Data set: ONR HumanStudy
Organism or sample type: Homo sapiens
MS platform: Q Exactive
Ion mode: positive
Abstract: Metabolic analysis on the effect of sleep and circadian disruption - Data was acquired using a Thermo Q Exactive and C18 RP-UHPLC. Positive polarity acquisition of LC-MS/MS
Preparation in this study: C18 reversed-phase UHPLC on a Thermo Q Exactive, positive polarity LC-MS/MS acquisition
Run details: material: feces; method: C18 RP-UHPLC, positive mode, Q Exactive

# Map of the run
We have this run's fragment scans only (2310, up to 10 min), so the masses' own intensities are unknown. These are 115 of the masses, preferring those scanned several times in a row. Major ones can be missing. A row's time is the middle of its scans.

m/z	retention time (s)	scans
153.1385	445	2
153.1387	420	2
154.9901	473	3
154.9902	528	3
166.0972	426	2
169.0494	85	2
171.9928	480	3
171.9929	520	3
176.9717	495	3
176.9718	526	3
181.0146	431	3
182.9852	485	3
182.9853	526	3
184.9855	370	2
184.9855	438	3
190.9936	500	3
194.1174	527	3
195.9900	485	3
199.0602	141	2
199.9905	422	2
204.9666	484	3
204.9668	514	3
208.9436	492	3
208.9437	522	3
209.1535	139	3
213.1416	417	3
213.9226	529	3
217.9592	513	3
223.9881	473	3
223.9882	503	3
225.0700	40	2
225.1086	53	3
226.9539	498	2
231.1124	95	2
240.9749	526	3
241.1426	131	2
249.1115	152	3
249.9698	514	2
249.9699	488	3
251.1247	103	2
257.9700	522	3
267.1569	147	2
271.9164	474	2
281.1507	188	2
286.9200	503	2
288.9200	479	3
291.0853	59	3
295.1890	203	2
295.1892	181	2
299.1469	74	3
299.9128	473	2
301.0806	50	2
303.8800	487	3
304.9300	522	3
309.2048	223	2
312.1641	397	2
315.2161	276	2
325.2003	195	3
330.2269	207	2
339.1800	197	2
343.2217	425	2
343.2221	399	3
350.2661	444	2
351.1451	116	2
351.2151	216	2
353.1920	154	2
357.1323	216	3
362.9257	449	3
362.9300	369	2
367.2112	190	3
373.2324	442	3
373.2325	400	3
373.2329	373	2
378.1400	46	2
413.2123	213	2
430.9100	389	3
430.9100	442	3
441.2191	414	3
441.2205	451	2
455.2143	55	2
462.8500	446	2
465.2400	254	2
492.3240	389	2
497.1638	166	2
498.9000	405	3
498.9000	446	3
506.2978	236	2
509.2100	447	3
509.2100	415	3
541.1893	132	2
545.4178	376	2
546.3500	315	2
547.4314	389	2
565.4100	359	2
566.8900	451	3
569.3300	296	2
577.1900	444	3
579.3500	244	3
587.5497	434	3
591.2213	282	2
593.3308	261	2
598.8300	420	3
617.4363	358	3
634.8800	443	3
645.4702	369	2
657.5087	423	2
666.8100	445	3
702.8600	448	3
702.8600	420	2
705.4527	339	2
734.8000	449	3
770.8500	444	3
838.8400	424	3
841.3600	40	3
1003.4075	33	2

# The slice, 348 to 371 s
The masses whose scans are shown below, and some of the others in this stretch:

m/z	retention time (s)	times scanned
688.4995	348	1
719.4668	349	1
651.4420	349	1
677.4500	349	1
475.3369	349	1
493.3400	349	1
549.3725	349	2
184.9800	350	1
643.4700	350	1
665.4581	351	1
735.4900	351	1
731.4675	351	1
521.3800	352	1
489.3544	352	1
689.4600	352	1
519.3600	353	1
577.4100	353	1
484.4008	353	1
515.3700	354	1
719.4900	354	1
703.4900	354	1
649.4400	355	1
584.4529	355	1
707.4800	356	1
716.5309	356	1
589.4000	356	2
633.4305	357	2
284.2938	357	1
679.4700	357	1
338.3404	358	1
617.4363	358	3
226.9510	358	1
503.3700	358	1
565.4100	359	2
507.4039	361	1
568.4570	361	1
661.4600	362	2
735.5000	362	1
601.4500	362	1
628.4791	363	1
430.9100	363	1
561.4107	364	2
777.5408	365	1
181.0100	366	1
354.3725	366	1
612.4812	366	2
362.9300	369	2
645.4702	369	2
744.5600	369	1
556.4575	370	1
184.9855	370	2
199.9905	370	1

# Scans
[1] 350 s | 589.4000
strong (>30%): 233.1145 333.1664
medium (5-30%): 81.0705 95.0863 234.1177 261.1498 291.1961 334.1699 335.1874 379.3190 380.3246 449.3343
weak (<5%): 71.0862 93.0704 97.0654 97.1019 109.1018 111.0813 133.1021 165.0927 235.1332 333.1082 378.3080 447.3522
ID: Low-mass fragments fit 95.0863 C7H11+, 81.0705 C6H9+.

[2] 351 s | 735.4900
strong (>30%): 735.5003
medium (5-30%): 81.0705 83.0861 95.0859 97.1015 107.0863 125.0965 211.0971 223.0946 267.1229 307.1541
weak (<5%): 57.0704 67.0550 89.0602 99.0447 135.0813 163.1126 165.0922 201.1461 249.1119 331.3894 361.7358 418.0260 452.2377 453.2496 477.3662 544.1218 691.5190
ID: Low-mass fragments fit 163.1126 C11H15O+, 135.0813 C9H11O+, 107.0863 C8H11+, 99.0447 C5H7O2+, 97.1015 C7H13+, 95.0859 C7H11+, 89.0602 C4H9O2+, 83.0861 C6H11+, 81.0705 C6H9+, 67.0550 C5H7+, 57.0704 C4H9+. Commonly read as 89.0602 (polyethylene glycol unit), though other structures fit.

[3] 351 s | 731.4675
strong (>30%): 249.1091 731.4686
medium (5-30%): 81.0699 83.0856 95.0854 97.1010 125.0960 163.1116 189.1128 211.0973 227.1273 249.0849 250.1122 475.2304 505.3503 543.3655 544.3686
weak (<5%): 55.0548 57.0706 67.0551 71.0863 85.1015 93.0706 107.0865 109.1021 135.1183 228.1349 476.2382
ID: Low-mass fragments fit 97.1010 C7H13+, 95.0854 C7H11+, 83.0856 C6H11+, 81.0699 C6H9+.

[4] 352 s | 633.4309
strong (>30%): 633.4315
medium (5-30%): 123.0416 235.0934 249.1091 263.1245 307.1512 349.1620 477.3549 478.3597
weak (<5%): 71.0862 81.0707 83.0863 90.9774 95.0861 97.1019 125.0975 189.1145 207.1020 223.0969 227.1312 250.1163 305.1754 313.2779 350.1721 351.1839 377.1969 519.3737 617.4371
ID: Low-mass fragments fit 97.1019 C7H13+, 95.0861 C7H11+, 83.0863 C6H11+, 81.0707 C6H9+, 71.0862 C5H11+.

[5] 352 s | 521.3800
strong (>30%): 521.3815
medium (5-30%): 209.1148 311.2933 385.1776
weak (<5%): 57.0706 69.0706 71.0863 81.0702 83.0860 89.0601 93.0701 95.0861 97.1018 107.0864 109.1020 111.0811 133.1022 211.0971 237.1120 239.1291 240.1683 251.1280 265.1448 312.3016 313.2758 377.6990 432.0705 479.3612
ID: Low-mass fragments fit 109.1020 C8H13+, 95.0861 C7H11+, 89.0601 C4H9O2+, 83.0860 C6H11+, 81.0702 C6H9+, 71.0863 C5H11+, 69.0706 C5H9+.

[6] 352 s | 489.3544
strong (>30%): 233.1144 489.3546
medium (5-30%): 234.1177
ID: Ion formula probably C28H50NaO5+.
Peak assignments:
  489.3546 C28H50NaO5+ (precursor)
  233.1144 C12H18NaO3+

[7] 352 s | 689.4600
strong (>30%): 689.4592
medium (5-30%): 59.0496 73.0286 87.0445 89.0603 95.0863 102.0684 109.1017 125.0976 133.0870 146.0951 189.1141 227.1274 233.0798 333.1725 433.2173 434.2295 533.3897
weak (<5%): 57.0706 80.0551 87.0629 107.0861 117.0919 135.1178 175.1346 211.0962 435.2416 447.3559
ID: Low-mass fragments fit 135.1178 C10H15+, 117.0919 C6H13O2+, 109.1017 C8H13+, 107.0861 C8H11+, 95.0863 C7H11+, 89.0603 C4H9O2+, 87.0445 C4H7O2+, 73.0286 C3H5O2+, 59.0496 C3H7O+, 57.0706 C4H9+. Commonly read as 89.0603 (polyethylene glycol unit), though other structures fit.

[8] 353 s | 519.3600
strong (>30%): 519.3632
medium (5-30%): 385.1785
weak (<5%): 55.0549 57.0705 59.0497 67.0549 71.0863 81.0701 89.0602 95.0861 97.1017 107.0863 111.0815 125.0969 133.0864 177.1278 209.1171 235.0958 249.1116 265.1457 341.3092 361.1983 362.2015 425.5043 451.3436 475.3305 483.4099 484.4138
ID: Low-mass fragments fit 133.0864 C6H13O3+, 111.0815 C7H11O+, 107.0863 C8H11+, 97.1017 C7H13+, 95.0861 C7H11+, 89.0602 C4H9O2+, 81.0701 C6H9+, 71.0863 C5H11+, 67.0549 C5H7+, 59.0497 C3H7O+, 57.0705 C4H9+, 55.0549 C4H7+. Commonly read as 133.0864 (polyethylene glycol unit), though other structures fit.

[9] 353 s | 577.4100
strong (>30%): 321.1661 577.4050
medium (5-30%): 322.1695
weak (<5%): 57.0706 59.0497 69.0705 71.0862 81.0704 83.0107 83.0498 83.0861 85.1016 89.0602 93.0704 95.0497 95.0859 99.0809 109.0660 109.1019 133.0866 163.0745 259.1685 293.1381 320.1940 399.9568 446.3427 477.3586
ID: Ion formula probably C32H58NaO7+.
Peak assignments:
  577.4050 C32H58NaO7+ (precursor)
  477.3586 C29H49O5+
  321.1661 C16H26NaO5+
  293.1381 C16H21O5+
  163.0745 C10H11O2+
  109.1019 C8H13+
  95.0859 C7H11+
  95.0497 C6H7O+
  81.0704 C6H9+
  71.0862 C5H11+
  69.0705 C5H9+
  59.0497 C3H7O+
  57.0706 C4H9+

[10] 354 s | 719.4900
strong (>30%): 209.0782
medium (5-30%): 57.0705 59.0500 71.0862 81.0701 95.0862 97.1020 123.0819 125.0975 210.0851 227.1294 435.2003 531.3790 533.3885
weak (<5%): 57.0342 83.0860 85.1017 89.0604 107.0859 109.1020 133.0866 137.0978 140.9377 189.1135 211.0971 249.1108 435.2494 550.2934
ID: Ion formula probably C36H72NaO12+. This ion alone may not settle the call.
Peak assignments:
  211.0971 C11H15O4+
  133.0866 C6H13O3+
  97.1020 C7H13+
  95.0862 C7H11+
  89.0604 C4H9O2+
  81.0701 C6H9+
  71.0862 C5H11+
  59.0500 C3H7O+
  57.0705 C4H9+

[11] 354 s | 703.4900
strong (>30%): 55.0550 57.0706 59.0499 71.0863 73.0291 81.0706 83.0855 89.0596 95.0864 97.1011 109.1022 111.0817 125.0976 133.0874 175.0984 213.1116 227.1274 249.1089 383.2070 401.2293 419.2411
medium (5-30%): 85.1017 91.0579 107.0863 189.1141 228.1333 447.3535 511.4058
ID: Low-mass fragments fit 109.1022 C8H13+, 107.0863 C8H11+, 97.1011 C7H13+, 95.0864 C7H11+, 89.0596 C4H9O2+, 85.1017 C6H13+, 83.0855 C6H11+, 81.0706 C6H9+, 73.0291 C3H5O2+, 71.0863 C5H11+, 59.0499 C3H7O+, 57.0706 C4H9+, 55.0550 C4H7+. Commonly read as 89.0596 (polyethylene glycol unit), though other structures fit.

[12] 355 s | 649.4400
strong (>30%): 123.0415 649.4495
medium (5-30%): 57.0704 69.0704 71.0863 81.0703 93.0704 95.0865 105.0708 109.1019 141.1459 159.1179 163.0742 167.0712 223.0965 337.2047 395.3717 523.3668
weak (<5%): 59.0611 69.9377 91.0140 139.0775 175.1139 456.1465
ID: Low-mass fragments fit 159.1179 C12H15+, 109.1019 C8H13+, 105.0708 C8H9+, 95.0865 C7H11+, 93.0704 C7H9+, 81.0703 C6H9+, 71.0863 C5H11+, 69.0704 C5H9+, 59.0611 C2H7N2+, 57.0704 C4H9+.

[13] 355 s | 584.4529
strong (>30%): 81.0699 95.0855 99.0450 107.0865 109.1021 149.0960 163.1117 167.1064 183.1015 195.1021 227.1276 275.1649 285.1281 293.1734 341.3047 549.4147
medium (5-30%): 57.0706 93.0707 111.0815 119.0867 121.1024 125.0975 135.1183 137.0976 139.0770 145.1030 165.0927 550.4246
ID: Ion formula probably C33H62NO7+.
Peak assignments:
  550.4246 C33H58O6+•
  549.4147 C33H57O6+ (loss of H2O + NH3)
  341.3047 C21H41O3+
  293.1734 C17H25O4+
  275.1649 C17H23O3+
  227.1276 C12H19O4+
  195.1021 C11H15O3+
  183.1015 C10H15O3+
  167.1064 C10H15O2+
  163.1117 C11H15O+
  149.0960 C10H13O+
  111.0815 C7H11O+
  109.1021 C8H13+
  107.0865 C8H11+
  99.0450 C5H7O2+
  95.0855 C7H11+
  93.0707 C7H9+
  81.0699 C6H9+
  57.0706 C4H9+

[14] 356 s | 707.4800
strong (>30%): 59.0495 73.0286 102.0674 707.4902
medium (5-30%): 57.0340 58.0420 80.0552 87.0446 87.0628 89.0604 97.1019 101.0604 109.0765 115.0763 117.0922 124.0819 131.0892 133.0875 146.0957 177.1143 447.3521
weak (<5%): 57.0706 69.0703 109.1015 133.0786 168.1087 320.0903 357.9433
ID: Low-mass fragments fit 146.0957 C10H12N+, 115.0763 C6H11O2+, 109.0765 C6H9N2+, 101.0604 C5H9O2+, 97.1019 C7H13+, 89.0604 C4H9O2+, 87.0446 C4H7O2+, 73.0286 C3H5O2+, 59.0495 C3H7O+, 57.0340 C3H5O+. Commonly read as 89.0604 (polyethylene glycol unit), though other structures fit.

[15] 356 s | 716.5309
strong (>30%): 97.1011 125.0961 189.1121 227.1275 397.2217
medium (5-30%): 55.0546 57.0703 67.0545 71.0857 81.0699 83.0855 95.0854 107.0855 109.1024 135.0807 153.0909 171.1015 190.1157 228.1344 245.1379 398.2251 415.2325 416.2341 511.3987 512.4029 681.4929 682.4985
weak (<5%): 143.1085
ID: Ion formula probably C39H74NO10+.
Peak assignments:
  681.4929 C39H69O9+ (loss of H2O + NH3)
  511.3987 C30H55O6+
  415.2325 C21H35O8+
  245.1379 C12H21O5+
  227.1275 C12H19O4+
  189.1121 C9H17O4+
  171.1015 C9H15O3+
  153.0909 C9H13O2+
  135.0807 C9H11O+
  107.0855 C8H11+
  97.1011 C7H13+
  95.0854 C7H11+
  83.0855 C6H11+
  81.0699 C6H9+
  71.0857 C5H11+
  67.0545 C5H7+
  57.0703 C4H9+
  55.0546 C4H7+

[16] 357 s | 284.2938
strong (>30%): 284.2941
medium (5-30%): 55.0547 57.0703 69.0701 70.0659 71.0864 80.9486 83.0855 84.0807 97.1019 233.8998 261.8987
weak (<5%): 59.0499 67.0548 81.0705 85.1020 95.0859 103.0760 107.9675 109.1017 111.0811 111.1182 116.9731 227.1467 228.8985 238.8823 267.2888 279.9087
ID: Likely formula C18H37NO ([M+H]+, ion C18H38NO+).
Peak assignments:
  284.2941 C18H38NO+ (precursor)
  111.0811 C7H11O+
  109.1017 C8H13+
  97.1019 C7H13+
  95.0859 C7H11+
  85.1020 C6H13+
  84.0807 C5H10N+
  83.0855 C6H11+
  81.0705 C6H9+
  71.0864 C5H11+
  70.0659 C4H8N+
  69.0701 C5H9+
  67.0548 C5H7+
  59.0499 C3H7O+
  57.0703 C4H9+
  55.0547 C4H7+
Candidates for C18H37NO [M+H]+, with the chance of each:
  N-octadecylidenehydroxylamine, CCCCCCCCCCCCCCCCCC=NO (0.18)
  other (0.82)

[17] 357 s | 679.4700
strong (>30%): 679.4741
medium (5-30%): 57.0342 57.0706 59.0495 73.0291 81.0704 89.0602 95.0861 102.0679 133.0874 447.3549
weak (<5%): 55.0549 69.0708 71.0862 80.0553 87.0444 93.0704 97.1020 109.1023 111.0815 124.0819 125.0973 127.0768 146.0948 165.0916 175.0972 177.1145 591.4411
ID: Low-mass fragments fit 111.0815 C7H11O+, 97.1020 C7H13+, 95.0861 C7H11+, 93.0704 C7H9+, 89.0602 C4H9O2+, 87.0444 C4H7O2+, 81.0704 C6H9+, 73.0291 C3H5O2+, 71.0862 C5H11+, 69.0708 C5H9+, 59.0495 C3H7O+, 57.0706 C4H9+, 57.0342 C3H5O+, 55.0549 C4H7+. Commonly read as 89.0602 (polyethylene glycol unit), though other structures fit.

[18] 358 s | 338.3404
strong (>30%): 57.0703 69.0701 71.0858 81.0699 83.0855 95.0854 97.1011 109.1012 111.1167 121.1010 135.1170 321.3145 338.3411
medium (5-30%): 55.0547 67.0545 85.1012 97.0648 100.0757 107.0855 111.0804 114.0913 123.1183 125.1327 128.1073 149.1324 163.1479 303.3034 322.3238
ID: Lipid FA 22:1 amide (C22H43NO, [M+H]+), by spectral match. Double-bond position and branching are not determined.
Peak assignments:
  338.3411 C22H44NO+ (precursor)
  321.3145 C22H41O+ (loss of NH3)
  303.3034 C22H39+ (loss of H2O + NH3)
  163.1479 C12H19+
  149.1324 C11H17+
  135.1170 C10H15+
  128.1073 C7H14NO+
  125.1327 C9H17+
  121.1010 C9H13+
  114.0913 C6H12NO+
  111.1167 C8H15+
  111.0804 C7H11O+
  109.1012 C8H13+
  107.0855 C8H11+
  100.0757 C5H10NO+
  97.1011 C7H13+
  97.0648 C6H9O+
  95.0854 C7H11+
  85.1012 C6H13+
  83.0855 C6H11+
  81.0699 C6H9+
  71.0858 C5H11+
  69.0701 C5H9+
  67.0545 C5H7+
  57.0703 C4H9+
  55.0547 C4H7+

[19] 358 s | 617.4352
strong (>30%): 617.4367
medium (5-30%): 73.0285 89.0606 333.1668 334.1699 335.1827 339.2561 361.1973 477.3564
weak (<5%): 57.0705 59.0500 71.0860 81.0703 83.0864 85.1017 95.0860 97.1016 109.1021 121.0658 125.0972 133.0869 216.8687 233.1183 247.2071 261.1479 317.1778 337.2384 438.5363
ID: Likely formula C35H62O7 ([M+Na]+, ion C35H62NaO7+). This ion alone may not settle the call.
Peak assignments:
  617.4367 C35H62NaO7+ (precursor)
  361.1973 C19H30NaO5+
  337.2384 C20H33O4+
  335.1827 C17H28NaO5+
  333.1668 C17H26NaO5+
  261.1479 C16H21O3+
  247.2071 C17H27O+
  233.1183 C14H17O3+
  121.0658 C8H9O+
  109.1021 C8H13+
  97.1016 C7H13+
  95.0860 C7H11+
  85.1017 C6H13+
  83.0864 C6H11+
  81.0703 C6H9+
  73.0285 C3H5O2+
  71.0860 C5H11+
  59.0500 C3H7O+
  57.0705 C4H9+

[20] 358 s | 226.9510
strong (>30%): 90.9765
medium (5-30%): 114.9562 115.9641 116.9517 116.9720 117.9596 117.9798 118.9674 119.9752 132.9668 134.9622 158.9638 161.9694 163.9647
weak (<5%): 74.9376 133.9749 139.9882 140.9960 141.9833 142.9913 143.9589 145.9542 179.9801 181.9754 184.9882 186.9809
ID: Reads as salt cluster ion.

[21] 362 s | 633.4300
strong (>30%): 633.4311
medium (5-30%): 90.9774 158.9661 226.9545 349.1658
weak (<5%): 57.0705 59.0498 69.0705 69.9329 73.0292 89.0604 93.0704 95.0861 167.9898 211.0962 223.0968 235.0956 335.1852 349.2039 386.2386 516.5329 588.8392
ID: Ion formula probably C35H62NaO8+. This ion alone may not settle the call.

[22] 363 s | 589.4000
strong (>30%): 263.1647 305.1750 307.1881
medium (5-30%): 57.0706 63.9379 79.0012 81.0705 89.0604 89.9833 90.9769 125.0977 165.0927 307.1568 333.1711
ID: Low-mass fragments fit 89.0604 C4H9O2+, 81.0705 C6H9+, 57.0706 C4H9+. Commonly read as 89.0604 (polyethylene glycol unit), though other structures fit.

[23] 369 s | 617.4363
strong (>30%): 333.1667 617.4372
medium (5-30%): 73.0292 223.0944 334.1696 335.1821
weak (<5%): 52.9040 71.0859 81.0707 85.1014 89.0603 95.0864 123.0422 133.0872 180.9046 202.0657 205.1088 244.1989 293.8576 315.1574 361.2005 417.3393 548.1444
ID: Low-mass fragments fit 73.0292 C3H5O2+, 71.0859 C5H11+.

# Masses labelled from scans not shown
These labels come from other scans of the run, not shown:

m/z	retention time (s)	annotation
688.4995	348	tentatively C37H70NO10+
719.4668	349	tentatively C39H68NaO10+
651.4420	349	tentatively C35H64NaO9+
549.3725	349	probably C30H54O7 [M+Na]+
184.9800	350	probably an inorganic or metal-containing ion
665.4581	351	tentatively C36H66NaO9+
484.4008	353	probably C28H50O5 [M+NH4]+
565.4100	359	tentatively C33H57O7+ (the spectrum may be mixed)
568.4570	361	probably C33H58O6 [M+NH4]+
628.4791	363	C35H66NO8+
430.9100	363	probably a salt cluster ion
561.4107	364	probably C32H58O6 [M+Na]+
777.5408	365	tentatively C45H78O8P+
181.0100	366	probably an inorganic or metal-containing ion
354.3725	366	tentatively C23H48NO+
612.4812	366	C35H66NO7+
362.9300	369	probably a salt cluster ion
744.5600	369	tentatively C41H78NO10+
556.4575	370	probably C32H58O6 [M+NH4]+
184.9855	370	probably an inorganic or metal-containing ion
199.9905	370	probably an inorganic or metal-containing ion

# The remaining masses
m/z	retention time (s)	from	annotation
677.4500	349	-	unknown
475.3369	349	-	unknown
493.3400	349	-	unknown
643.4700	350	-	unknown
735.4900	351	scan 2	unknown
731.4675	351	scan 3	unknown
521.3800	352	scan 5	unknown
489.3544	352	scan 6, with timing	probably [M+Na]+ of the molecule that gives 484.4008 (C28H50O5)
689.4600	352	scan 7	unknown
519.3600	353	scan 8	unknown
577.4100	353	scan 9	tentatively C32H58NaO7+
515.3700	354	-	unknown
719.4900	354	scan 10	tentatively C36H72NaO12+
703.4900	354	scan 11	unknown
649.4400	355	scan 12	unknown
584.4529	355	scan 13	tentatively C33H62NO7+
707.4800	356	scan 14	unknown
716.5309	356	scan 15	tentatively C39H74NO10+
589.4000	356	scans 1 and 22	unknown
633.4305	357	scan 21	tentatively C35H62NaO8+
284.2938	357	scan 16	probably C18H37NO [M+H]+
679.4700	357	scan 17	unknown
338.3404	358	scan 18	putatively FA 22:1 amide, C22H43NO [M+H]+, usually a lab contaminant
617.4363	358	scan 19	probably C35H62O7 [M+Na]+
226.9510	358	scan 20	probably a salt cluster ion
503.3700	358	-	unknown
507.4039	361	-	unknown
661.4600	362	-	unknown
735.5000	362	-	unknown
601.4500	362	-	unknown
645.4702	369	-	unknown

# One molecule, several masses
- At 353 s, 2 masses probably come from one molecule, C28H50O5: 484.4008 [M+NH4]+ and 489.3544 [M+Na]+.